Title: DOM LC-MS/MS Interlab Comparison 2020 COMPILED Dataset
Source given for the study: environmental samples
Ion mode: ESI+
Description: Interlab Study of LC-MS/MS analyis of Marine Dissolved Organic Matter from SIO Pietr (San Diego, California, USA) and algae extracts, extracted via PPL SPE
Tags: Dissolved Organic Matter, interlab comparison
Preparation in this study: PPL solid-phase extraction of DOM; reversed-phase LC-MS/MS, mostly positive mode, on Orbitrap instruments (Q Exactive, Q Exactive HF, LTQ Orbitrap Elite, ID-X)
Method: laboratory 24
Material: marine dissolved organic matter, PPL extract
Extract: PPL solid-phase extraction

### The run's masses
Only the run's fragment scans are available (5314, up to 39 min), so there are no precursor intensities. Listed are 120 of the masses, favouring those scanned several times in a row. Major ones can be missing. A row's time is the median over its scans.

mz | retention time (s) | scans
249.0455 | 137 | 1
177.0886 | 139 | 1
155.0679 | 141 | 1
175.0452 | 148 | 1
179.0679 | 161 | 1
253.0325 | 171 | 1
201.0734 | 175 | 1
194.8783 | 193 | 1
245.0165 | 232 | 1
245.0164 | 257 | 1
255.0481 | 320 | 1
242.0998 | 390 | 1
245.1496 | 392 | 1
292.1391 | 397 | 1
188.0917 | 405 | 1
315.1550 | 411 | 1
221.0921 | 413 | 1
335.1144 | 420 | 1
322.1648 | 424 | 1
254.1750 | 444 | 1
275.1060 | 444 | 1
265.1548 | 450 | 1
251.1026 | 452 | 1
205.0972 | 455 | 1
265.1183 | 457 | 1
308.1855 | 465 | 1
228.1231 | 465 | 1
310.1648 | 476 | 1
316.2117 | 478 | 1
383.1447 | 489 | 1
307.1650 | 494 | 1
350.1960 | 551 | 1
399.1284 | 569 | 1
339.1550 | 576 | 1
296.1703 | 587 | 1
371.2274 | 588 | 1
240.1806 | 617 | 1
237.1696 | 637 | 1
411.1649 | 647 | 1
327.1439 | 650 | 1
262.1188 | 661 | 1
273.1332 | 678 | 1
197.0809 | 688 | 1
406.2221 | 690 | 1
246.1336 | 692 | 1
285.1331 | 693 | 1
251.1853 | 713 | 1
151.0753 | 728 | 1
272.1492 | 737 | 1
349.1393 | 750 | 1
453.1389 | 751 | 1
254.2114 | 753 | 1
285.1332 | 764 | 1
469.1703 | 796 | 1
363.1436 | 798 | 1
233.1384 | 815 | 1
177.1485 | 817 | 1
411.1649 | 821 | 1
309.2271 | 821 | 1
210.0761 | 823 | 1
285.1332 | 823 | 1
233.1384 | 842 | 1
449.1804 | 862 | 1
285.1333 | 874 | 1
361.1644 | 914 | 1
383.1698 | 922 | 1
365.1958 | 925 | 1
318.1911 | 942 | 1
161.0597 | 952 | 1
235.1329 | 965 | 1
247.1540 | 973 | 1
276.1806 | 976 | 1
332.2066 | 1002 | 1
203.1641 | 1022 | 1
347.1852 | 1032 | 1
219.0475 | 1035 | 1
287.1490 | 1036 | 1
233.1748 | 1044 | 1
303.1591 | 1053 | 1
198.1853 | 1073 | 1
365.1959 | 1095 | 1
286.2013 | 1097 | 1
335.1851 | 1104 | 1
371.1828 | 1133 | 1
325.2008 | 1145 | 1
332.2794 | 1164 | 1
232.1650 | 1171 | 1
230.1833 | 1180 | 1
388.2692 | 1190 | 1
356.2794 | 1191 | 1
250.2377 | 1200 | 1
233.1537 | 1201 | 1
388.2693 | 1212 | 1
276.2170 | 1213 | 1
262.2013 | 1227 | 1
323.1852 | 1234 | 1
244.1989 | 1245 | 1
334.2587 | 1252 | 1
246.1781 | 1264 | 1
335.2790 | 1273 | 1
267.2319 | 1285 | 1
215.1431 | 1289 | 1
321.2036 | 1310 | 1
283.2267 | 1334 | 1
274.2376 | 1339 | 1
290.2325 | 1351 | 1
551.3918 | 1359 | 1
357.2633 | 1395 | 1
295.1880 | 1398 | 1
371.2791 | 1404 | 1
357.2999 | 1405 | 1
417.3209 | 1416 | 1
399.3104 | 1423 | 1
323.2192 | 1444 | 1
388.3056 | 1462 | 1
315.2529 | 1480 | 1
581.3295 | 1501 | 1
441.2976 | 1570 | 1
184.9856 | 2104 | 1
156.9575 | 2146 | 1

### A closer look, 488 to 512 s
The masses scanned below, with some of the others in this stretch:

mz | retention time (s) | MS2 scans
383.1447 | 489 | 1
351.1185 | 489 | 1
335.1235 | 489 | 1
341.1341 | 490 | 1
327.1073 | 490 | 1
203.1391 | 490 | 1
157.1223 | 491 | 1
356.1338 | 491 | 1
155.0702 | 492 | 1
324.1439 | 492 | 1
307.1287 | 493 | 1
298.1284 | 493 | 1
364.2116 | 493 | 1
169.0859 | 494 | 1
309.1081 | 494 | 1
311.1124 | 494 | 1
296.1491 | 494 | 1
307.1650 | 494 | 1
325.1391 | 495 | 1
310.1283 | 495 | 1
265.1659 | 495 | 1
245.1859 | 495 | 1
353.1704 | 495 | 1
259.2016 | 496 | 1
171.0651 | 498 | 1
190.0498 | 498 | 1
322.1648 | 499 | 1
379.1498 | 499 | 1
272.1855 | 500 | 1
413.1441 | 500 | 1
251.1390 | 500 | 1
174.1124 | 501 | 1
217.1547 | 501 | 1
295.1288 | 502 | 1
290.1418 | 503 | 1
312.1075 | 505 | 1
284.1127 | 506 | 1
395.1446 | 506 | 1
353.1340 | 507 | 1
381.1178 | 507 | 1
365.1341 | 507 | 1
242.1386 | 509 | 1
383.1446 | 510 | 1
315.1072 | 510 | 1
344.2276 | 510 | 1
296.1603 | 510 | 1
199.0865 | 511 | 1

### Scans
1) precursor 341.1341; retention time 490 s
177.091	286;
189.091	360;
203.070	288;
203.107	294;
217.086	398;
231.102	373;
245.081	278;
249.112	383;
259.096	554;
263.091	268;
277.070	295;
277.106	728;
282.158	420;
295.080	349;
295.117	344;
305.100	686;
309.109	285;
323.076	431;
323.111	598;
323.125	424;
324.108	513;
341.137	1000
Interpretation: Best ion formula, uncertain: C15H21N2O7+. Another ion of the same compound would help confirm this.
Fragment ions: 177.091 C11H13O2+ (loss of C4H8N2O5); 189.091 C12H13O2+ (loss of C3H8N2O5); 203.070 C12H11O3+ (loss of C3H10N2O4); 203.107 C13H15O2+ (loss of C2H6N2O5); 217.086 C13H13O3+ (loss of C2H8N2O4); 231.102 C14H15O3+ (loss of CH6N2O4); 245.081 C14H13O4+; 249.112 C14H17O4+ (loss of CH4N2O3); 277.070 C14H13O6+; 309.109 C14H17N2O6+ (loss of CH4O); 324.108 C15H18NO7+ (loss of NH3); 341.137 precursor

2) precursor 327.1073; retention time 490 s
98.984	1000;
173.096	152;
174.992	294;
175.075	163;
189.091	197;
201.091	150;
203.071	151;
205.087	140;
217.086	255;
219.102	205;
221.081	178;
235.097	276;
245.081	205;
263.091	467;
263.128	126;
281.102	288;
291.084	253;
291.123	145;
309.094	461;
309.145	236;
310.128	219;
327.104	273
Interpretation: Ion C15H19O8+, likely [M+H]+ of C15H18O8; structure open.
Fragment ions: 173.096 C12H13O+ (loss of C3H6O7); 175.075 C11H11O2+ (loss of C4H8O6); 189.091 C12H13O2+ (loss of C3H6O6); 201.091 C13H13O2+ (loss of C2H6O6); 203.071 C12H11O3+ (loss of C3H8O5); 205.087 C12H13O3+ (loss of C3H6O5); 217.086 C13H13O3+ (loss of C2H6O5); 219.102 C13H15O3+ (loss of C2H4O5); 221.081 C12H13O4+ (loss of C3H6O4); 235.097 C13H15O4+ (loss of C2H4O4); 245.081 C14H13O4+; 263.091 C14H15O5+ (loss of CH2O2 + H2O); 281.102 C14H17O6+ (loss of CH2O2); 327.104 precursor

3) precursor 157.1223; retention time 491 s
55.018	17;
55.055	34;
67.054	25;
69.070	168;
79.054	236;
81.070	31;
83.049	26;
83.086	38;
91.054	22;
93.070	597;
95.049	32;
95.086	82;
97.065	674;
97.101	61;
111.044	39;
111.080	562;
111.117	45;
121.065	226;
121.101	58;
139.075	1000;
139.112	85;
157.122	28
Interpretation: Ion C9H17O2+, likely [M+H]+ of C9H16O2; structure open.
Fragment ions: 69.070 C5H9+ (loss of C4H8O2); 79.054 C6H7+; 93.070 C7H9+; 95.086 C7H11+ (loss of C2H6O2); 97.065 C6H9O+ (loss of C3H8O); 97.101 C7H13+ (loss of C2H4O2); 111.080 C7H11O+ (loss of C2H6O); 111.117 C8H15+ (loss of CH2O2); 121.101 C9H13+ (loss of 2 H2O); 139.112 C9H15O+ (loss of H2O); 157.122 precursor

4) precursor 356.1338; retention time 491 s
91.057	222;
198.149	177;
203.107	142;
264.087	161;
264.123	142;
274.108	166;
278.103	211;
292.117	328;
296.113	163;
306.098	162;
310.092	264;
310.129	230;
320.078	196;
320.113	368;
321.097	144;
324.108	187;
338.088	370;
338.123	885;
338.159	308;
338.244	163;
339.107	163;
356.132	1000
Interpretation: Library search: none. Formula: undetermined. Losses from the precursor: H2O to 338.123, 2 H2O to 320.113, CH2O2 to 310.129, C2H6O to 310.092.

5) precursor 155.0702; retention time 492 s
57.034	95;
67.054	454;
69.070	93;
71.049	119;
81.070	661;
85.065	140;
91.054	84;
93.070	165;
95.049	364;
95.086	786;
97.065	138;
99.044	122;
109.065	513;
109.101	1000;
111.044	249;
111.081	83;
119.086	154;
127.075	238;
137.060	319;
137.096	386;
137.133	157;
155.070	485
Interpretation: Ion C8H11O3+, likely [M+H]+ of C8H10O3; structure open.
Fragment ions: 57.034 C3H5O+ (loss of C5H6O2); 67.054 C5H7+ (loss of C3H4O3); 69.070 C5H9+ (loss of C3H2O3); 71.049 C4H7O+ (loss of C4H4O2); 81.070 C6H9+ (loss of C2H2O3); 85.065 C5H9O+ (loss of C3H2O2); 91.054 C7H7+ (loss of CH2O2 + H2O); 93.070 C7H9+ (loss of CH2O3); 95.049 C6H7O+ (loss of C2H4O2); 97.065 C6H9O+ (loss of C2H2O2); 99.044 C5H7O2+ (loss of C3H4O); 109.065 C7H9O+ (loss of CH2O2); 111.044 C6H7O2+ (loss of C2H4O); 111.081 C7H11O+ (loss of CO2); 127.075 C7H11O2+ (loss of CO); 137.060 C8H9O2+ (loss of H2O); 155.070 precursor

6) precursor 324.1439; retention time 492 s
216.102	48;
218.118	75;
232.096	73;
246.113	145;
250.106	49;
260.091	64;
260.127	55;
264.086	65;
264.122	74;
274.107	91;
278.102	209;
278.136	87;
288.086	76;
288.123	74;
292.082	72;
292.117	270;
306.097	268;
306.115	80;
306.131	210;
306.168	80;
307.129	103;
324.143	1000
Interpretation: Best ion formula, uncertain: C16H22NO6+. The call may need more than this one scan.
Fragment ions: 216.102 C13H14NO2+ (loss of C3H8O4); 218.118 C13H16NO2+ (loss of C3H6O4); 246.113 C14H16NO3+ (loss of C2H6O3); 260.091 C14H14NO4+; 264.086 C13H14NO5+ (loss of C3H8O); 274.107 C15H16NO4+; 278.102 C14H16NO5+ (loss of C2H6O); 288.123 C16H18NO4+ (loss of 2 H2O); 292.117 C15H18NO5+ (loss of CH4O); 324.143 precursor

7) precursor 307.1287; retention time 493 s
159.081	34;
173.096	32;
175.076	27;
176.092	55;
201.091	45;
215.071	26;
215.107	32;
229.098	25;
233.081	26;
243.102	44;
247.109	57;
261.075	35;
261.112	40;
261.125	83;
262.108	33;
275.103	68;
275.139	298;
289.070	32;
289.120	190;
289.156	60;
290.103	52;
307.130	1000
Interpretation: Ion formula C15H19N2O5+; adduct and structure open.

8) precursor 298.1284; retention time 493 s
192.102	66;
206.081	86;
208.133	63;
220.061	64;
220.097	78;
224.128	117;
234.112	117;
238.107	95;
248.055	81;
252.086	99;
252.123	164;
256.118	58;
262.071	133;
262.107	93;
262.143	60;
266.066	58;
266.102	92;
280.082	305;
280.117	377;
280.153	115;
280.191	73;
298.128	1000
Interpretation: Ion formula C14H20NO6+; adduct and structure open.
Fragment ions: 192.102 C11H14NO2+ (loss of C3H6O4); 206.081 C11H12NO3+ (loss of C3H8O3); 208.133 C12H18NO2+ (loss of C2H2O4); 220.061 C11H10NO4+; 220.097 C12H14NO3+ (loss of C2H6O3); 224.128 C12H18NO3+ (loss of C2H2O3); 234.112 C13H16NO3+ (loss of CH2O2 + H2O); 238.107 C12H16NO4+ (loss of C2H4O2); 252.086 C12H14NO5+ (loss of C2H6O); 252.123 C13H18NO4+ (loss of CH2O2); 256.118 C12H18NO5+ (loss of C2H2O); 266.102 C13H16NO5+ (loss of CH4O); 280.117 C14H18NO5+ (loss of H2O); 298.128 precursor

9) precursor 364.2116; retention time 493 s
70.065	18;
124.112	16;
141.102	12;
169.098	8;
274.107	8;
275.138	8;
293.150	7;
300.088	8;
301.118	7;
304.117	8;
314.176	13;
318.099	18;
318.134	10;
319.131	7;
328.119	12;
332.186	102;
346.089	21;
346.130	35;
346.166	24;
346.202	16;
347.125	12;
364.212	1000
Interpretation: Best ion formula, uncertain: C20H30NO5+.
Fragment ions: 70.065 C4H8N+; 124.112 C8H14N+; 314.176 C19H24NO3+; 332.186 C19H26NO4+ (loss of CH4O); 346.202 C20H28NO4+ (loss of H2O); 364.212 precursor

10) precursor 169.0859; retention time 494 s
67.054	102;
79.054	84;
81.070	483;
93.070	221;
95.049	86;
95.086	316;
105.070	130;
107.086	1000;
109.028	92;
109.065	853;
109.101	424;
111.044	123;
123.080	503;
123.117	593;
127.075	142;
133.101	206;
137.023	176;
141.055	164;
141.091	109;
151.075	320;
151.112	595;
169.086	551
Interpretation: Ion C9H13O3+, likely [M+H]+ of C9H12O3; structure open.
Fragment ions: 67.054 C5H7+ (loss of C4H6O3); 79.054 C6H7+ (loss of C3H6O3); 81.070 C6H9+ (loss of C3H4O3); 93.070 C7H9+ (loss of C2H4O3); 95.049 C6H7O+ (loss of C3H6O2); 95.086 C7H11+ (loss of C2H2O3); 105.070 C8H9+ (loss of CH2O2 + H2O); 107.086 C8H11+ (loss of CH2O3); 109.028 C6H5O2+ (loss of C3H8O); 109.065 C7H9O+ (loss of C2H4O2); 111.044 C6H7O2+ (loss of C3H6O); 123.080 C8H11O+ (loss of CH2O2); 127.075 C7H11O2+ (loss of C2H2O); 141.055 C7H9O3+ (loss of C2H4); 141.091 C8H13O2+ (loss of CO); 151.075 C9H11O2+ (loss of H2O); 169.086 precursor

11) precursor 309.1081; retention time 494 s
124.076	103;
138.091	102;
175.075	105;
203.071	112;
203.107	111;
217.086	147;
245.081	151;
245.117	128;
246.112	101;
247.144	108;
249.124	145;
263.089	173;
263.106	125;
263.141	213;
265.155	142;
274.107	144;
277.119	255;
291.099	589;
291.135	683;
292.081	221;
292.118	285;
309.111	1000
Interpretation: Best ion formula, uncertain: C14H17N2O6+. The call may need more than this one scan.

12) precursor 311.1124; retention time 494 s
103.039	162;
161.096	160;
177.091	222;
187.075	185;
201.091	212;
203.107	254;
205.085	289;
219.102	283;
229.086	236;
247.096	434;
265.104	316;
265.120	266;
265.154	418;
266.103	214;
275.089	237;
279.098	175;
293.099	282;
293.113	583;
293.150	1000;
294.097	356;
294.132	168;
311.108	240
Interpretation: Ion C15H19O7+, likely [M+H]+ of C15H18O7; structure open.

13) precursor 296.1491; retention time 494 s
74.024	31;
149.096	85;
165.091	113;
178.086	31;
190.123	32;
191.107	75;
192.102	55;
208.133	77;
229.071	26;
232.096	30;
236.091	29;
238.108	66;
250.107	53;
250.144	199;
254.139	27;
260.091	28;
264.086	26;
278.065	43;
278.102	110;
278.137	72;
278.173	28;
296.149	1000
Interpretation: Ion C15H22NO5+, likely [M+H]+ of C15H21NO5; structure open.
Fragment ions: 74.024 C2H4NO2+; 149.096 C10H13O+ (loss of C5H9NO4); 165.091 C10H13O2+ (loss of C5H9NO3); 178.086 C10H12NO2+ (loss of C5H10O3); 190.123 C12H16NO+ (loss of C3H6O4); 191.107 C12H15O2+ (loss of C3H7NO3); 192.102 C11H14NO2+ (loss of C4H8O3); 208.133 C12H18NO2+ (loss of C3H4O3); 236.091 C12H14NO4+ (loss of C3H8O); 238.108 C12H16NO4+ (loss of C3H6O); 250.107 C13H16NO4+ (loss of C2H6O); 250.144 C14H20NO3+ (loss of CH2O2); 254.139 C13H20NO4+ (loss of C2H2O); 296.149 precursor

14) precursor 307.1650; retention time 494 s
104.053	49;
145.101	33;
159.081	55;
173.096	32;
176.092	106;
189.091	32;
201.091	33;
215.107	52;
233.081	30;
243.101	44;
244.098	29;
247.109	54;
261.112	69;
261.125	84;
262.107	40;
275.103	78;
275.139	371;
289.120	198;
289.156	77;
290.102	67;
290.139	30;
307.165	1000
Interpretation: Best ion formula, uncertain: C16H23N2O4+. Another ion of the same compound would help confirm this.
Fragment ions: 145.101 C11H13+ (loss of C5H10N2O4); 159.081 C11H11O+ (loss of C5H12N2O3); 173.096 C12H13O+ (loss of C4H10N2O3); 176.092 C7H14NO4+ (loss of C9H9N); 189.091 C12H13O2+ (loss of C4H10N2O2); 201.091 C13H13O2+ (loss of C3H10N2O2); 215.107 C14H15O2+ (loss of C2H8N2O2); 233.081 C13H13O4+ (loss of C3H10N2); 244.098 C14H14NO3+; 247.109 C13H15N2O3+ (loss of C3H8O); 261.112 C15H17O4+ (loss of CH6N2); 262.107 C14H16NO4+ (loss of C2H7N); 275.139 C15H19N2O3+ (loss of CH4O); 289.156 C16H21N2O3+ (loss of H2O); 290.139 C16H20NO4+ (loss of NH3); 307.165 precursor

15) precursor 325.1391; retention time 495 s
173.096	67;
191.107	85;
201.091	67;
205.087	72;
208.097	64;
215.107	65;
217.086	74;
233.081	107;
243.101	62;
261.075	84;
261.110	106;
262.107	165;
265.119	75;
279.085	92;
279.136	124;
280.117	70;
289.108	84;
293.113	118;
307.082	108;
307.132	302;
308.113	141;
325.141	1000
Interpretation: Ion formula C15H21N2O6+; adduct and structure open.
Fragment ions: 173.096 C12H13O+ (loss of C3H8N2O5); 191.107 C12H15O2+ (loss of C3H6N2O4); 201.091 C13H13O2+ (loss of C2H8N2O4); 205.087 C12H13O3+ (loss of C3H8N2O3); 208.097 C11H14NO3+ (loss of C4H7NO3); 215.107 C14H15O2+ (loss of CH6N2O4); 217.086 C13H13O3+ (loss of C2H8N2O3); 233.081 C13H13O4+ (loss of C2H8N2O2); 261.075 C14H13O5+; 262.107 C14H16NO4+ (loss of CH5NO2); 265.119 C13H17N2O4+ (loss of C2H4O2); 280.117 C14H18NO5+ (loss of CH3NO); 293.113 C14H17N2O5+ (loss of CH4O); 308.113 C15H18NO6+ (loss of NH3); 325.141 precursor

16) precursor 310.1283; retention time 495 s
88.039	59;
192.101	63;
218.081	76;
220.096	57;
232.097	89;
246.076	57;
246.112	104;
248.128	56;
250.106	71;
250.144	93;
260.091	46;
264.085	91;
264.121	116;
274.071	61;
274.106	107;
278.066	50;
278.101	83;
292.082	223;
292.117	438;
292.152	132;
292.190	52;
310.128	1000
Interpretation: Ion C15H20NO6+, likely [M+H]+ of C15H19NO6; structure open.

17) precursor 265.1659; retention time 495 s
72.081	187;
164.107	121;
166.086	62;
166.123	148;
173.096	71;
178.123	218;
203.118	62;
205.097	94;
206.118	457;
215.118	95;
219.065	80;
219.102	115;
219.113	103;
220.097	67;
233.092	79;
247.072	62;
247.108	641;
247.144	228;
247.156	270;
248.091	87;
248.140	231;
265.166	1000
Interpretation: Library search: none. Formula: undetermined. Losses from the precursor: NH3 to 248.140, H2O to 247.156. Fragments with one fitting formula: 166.123 C10H16NO+, 166.086 C9H12NO2+, 164.107 C10H14NO+, 72.081 C4H10N+.

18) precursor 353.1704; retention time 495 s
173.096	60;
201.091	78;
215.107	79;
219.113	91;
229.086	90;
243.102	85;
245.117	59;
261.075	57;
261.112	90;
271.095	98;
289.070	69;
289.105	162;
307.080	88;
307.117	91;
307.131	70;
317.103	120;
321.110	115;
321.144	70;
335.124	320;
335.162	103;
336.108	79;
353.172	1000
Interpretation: Best ion formula, uncertain: C17H25N2O6+. Another ion of the same compound would help confirm this.
Fragment ions: 173.096 C12H13O+ (loss of C5H12N2O5); 201.091 C13H13O2+ (loss of C4H12N2O4); 215.107 C14H15O2+ (loss of C3H10N2O4); 219.113 C12H15N2O2+ (loss of C5H10O4); 229.086 C14H13O3+; 243.102 C15H15O3+; 245.117 C15H17O3+ (loss of C2H8N2O3); 261.075 C14H13O5+; 261.112 C15H17O4+ (loss of C2H8N2O2); 307.117 C16H19O6+ (loss of CH6N2); 321.144 C16H21N2O5+ (loss of CH4O); 353.172 precursor

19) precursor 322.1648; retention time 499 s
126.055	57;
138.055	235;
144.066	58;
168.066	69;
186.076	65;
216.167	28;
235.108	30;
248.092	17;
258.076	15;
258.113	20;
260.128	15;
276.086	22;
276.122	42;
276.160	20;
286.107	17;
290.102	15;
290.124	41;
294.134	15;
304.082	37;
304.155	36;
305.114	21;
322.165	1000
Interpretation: Ion formula C17H24NO5+; adduct and structure open.
Fragment ions: 126.055 C6H8NO2+ (loss of C11H16O3); 138.055 C7H8NO2+ (loss of C10H16O3); 144.066 C6H10NO3+ (loss of C11H14O2); 168.066 C8H10NO3+ (loss of C9H14O2); 186.076 C8H12NO4+ (loss of C9H12O); 248.092 C13H14NO4+ (loss of C4H10O); 258.113 C15H16NO3+; 260.128 C15H18NO3+ (loss of C2H6O2); 276.160 C16H22NO3+ (loss of CH2O2); 294.134 C15H20NO5+ (loss of C2H4); 304.155 C17H22NO4+ (loss of H2O); 322.165 precursor

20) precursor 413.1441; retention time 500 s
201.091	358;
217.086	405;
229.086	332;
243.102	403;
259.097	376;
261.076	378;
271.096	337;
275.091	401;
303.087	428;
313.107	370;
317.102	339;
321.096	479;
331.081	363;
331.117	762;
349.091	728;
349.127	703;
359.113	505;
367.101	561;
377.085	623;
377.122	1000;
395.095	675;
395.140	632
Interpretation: Ion C19H25O10+, likely [M+H]+ of C19H24O10; structure open.
Fragment ions: 201.091 C13H13O2+; 217.086 C13H13O3+ (loss of C6H12O7); 229.086 C14H13O3+ (loss of C5H12O7); 243.102 C15H15O3+ (loss of C4H10O7); 259.097 C15H15O4+ (loss of C4H10O6); 261.076 C14H13O5+ (loss of C5H12O5); 271.096 C16H15O4+; 275.091 C15H15O5+ (loss of C4H10O5); 303.087 C16H15O6+; 313.107 C18H17O5+; 317.102 C17H17O6+; 321.096 C16H17O7+ (loss of C3H8O3); 331.081 C17H15O7+; 359.113 C19H19O7+ (loss of 3 H2O); 377.122 C19H21O8+ (loss of 2 H2O)

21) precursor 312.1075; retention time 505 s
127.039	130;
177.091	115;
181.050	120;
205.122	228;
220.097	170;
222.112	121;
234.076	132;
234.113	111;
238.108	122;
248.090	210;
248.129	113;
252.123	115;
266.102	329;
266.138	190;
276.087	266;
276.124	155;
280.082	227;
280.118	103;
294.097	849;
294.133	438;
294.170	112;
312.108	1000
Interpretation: [M+H]+ of C14H17NO7; probably O=C(O)CCC(NC(Cc1ccc(O)cc1)C(=O)O)C(=O)O or a near isomer.
Fragment ions: 127.039 C6H7O3+ (loss of C8H11NO4); 177.091 C11H13O2+ (loss of C3H5NO5); 181.050 C9H9O4+ (loss of C5H9NO3); 205.122 C13H17O2+ (loss of CHNO5); 220.097 C12H14NO3+ (loss of C2H4O4); 222.112 C12H16NO3+ (loss of C2H2O4); 234.076 C12H12NO4+ (loss of C2H6O3); 234.113 C13H16NO3+ (loss of CH2O4); 238.108 C12H16NO4+ (loss of C2H2O3); 266.102 C13H16NO5+ (loss of CH2O2); 276.087 C14H14NO5+ (loss of 2 H2O); 280.082 C13H14NO6+ (loss of CH4O); 294.097 C14H16NO6+ (loss of H2O); 312.108 precursor
Chance of each structure for C14H17NO7 [M+H]+: O=C(O)CCC(NC(Cc1ccc(O)cc1)C(=O)O)C(=O)O: 0.41; other: 0.59

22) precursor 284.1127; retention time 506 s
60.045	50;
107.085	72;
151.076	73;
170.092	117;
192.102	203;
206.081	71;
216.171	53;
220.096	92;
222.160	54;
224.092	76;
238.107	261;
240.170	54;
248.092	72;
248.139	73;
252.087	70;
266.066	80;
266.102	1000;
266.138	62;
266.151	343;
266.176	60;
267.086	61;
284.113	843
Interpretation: Ion C13H18NO6+, likely [M+H]+ of C13H17NO6; structure open.
Fragment ions: 60.045 C2H6NO+; 107.085 C8H11+ (loss of C5H7NO6); 151.076 C9H11O2+ (loss of C4H7NO4); 192.102 C11H14NO2+ (loss of C2H4O4); 206.081 C11H12NO3+ (loss of C2H6O3); 220.096 C12H14NO3+ (loss of CH2O2 + H2O); 224.092 C11H14NO4+ (loss of C2H4O2); 238.107 C12H16NO4+ (loss of CH2O2); 248.092 C13H14NO4+ (loss of 2 H2O); 252.087 C12H14NO5+ (loss of CH4O); 266.102 C13H16NO5+ (loss of H2O); 267.086 C13H15O6+ (loss of NH3); 284.113 precursor

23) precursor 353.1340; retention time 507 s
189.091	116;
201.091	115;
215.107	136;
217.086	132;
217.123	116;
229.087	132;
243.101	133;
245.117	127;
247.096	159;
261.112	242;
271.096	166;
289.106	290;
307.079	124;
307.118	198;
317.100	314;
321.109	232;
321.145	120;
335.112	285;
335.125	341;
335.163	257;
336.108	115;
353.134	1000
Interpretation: Ion formula C16H21N2O7+; adduct and structure open. Another ion of the same compound would help confirm this.
Fragment ions: 189.091 C12H13O2+ (loss of C4H8N2O5); 201.091 C13H13O2+ (loss of C3H8N2O5); 215.107 C14H15O2+ (loss of C2H6N2O5); 217.086 C13H13O3+ (loss of C3H8N2O4); 217.123 C14H17O2+ (loss of C2H4N2O5); 229.087 C14H13O3+ (loss of C2H8N2O4); 243.101 C15H15O3+ (loss of CH6N2O4); 245.117 C15H17O3+ (loss of CH4N2O4); 247.096 C14H15O4+ (loss of C2H6N2O3); 261.112 C15H17O4+ (loss of CH4N2O3); 321.109 C15H17N2O6+ (loss of CH4O); 335.125 C16H19N2O6+ (loss of H2O); 336.108 C16H18NO7+ (loss of NH3); 353.134 precursor

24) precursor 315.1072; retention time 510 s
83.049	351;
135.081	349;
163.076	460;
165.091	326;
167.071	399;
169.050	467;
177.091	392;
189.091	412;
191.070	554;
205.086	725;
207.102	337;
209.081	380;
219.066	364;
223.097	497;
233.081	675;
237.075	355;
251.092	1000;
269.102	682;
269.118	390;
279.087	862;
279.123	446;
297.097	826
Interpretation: Ion C14H19O8+, likely [M+H]+ of C14H18O8; structure open.
Fragment ions: 83.049 C5H7O+; 135.081 C9H11O+ (loss of C5H8O7); 163.076 C10H11O2+ (loss of C4H8O6); 165.091 C10H13O2+ (loss of C4H6O6); 167.071 C9H11O3+ (loss of C5H8O5); 169.050 C8H9O4+ (loss of C6H10O4); 177.091 C11H13O2+ (loss of C3H6O6); 189.091 C12H13O2+ (loss of C2H6O6); 191.070 C11H11O3+ (loss of C3H8O5); 205.086 C12H13O3+ (loss of C2H6O5); 207.102 C12H15O3+ (loss of C2H4O5); 209.081 C11H13O4+ (loss of C3H6O4); 219.066 C12H11O4+; 223.097 C12H15O4+ (loss of C2H4O4); 233.081 C13H13O4+; 237.075 C12H13O5+ (loss of C2H6O3); 251.092 C13H15O5+ (loss of CH2O2 + H2O); 269.102 C13H17O6+ (loss of CH2O2); 279.087 C14H15O6+ (loss of 2 H2O); 297.097 C14H17O7+ (loss of H2O)

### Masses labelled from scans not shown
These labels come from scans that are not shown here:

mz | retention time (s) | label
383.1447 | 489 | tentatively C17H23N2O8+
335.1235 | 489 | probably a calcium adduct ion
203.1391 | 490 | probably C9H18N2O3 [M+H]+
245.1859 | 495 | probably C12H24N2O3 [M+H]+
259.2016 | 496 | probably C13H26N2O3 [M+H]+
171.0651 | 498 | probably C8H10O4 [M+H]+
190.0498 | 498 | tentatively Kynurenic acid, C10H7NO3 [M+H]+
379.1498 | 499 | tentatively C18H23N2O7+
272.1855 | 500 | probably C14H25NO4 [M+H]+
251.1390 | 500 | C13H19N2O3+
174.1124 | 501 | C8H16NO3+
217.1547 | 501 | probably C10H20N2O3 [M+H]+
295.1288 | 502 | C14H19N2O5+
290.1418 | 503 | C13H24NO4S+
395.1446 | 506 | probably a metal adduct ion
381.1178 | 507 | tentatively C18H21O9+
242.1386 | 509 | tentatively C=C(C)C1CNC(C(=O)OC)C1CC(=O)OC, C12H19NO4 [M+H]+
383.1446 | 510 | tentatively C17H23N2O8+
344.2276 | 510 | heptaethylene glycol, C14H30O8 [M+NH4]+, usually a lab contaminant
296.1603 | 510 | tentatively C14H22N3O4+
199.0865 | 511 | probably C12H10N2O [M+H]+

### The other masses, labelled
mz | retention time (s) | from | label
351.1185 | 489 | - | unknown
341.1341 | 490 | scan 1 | tentatively C15H21N2O7+
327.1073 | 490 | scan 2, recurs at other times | probably C15H18O8 [M+H]+ (perhaps background, or a peak's tail)
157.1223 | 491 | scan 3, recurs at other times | probably C9H16O2 [M+H]+ (perhaps background, or a peak's tail)
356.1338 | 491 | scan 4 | unknown
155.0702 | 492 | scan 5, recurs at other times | probably C8H10O3 [M+H]+ (perhaps background, or a peak's tail)
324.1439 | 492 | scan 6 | tentatively C16H22NO6+
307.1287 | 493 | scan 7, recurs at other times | probably C15H19N2O5+ (perhaps background, or a peak's tail)
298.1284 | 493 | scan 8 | C14H20NO6+
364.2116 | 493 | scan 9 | tentatively C20H30NO5+
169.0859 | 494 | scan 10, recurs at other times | probably C9H12O3 [M+H]+ (perhaps background, or a peak's tail)
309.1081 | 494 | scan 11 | tentatively C14H17N2O6+
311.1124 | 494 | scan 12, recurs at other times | probably C15H18O7 [M+H]+ (perhaps background, or a peak's tail)
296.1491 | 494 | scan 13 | probably C15H21NO5 [M+H]+
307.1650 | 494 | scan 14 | tentatively C16H23N2O4+
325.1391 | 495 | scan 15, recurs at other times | C15H21N2O6+ (perhaps background, or a peak's tail)
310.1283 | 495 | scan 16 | probably C15H19NO6 [M+H]+
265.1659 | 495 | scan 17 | unknown
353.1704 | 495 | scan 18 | tentatively C17H25N2O6+
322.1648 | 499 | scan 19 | C17H24NO5+
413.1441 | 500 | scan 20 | probably C19H24O10 [M+H]+
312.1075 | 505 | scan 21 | likely O=C(O)CCC(NC(Cc1ccc(O)cc1)C(=O)O)C(=O)O or an isomer, C14H17NO7 [M+H]+
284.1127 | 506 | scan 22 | probably C13H17NO6 [M+H]+
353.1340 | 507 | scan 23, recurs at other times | probably C16H21N2O7+ (perhaps background, or a peak's tail)
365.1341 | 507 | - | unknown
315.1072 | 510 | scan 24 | probably C14H18O8 [M+H]+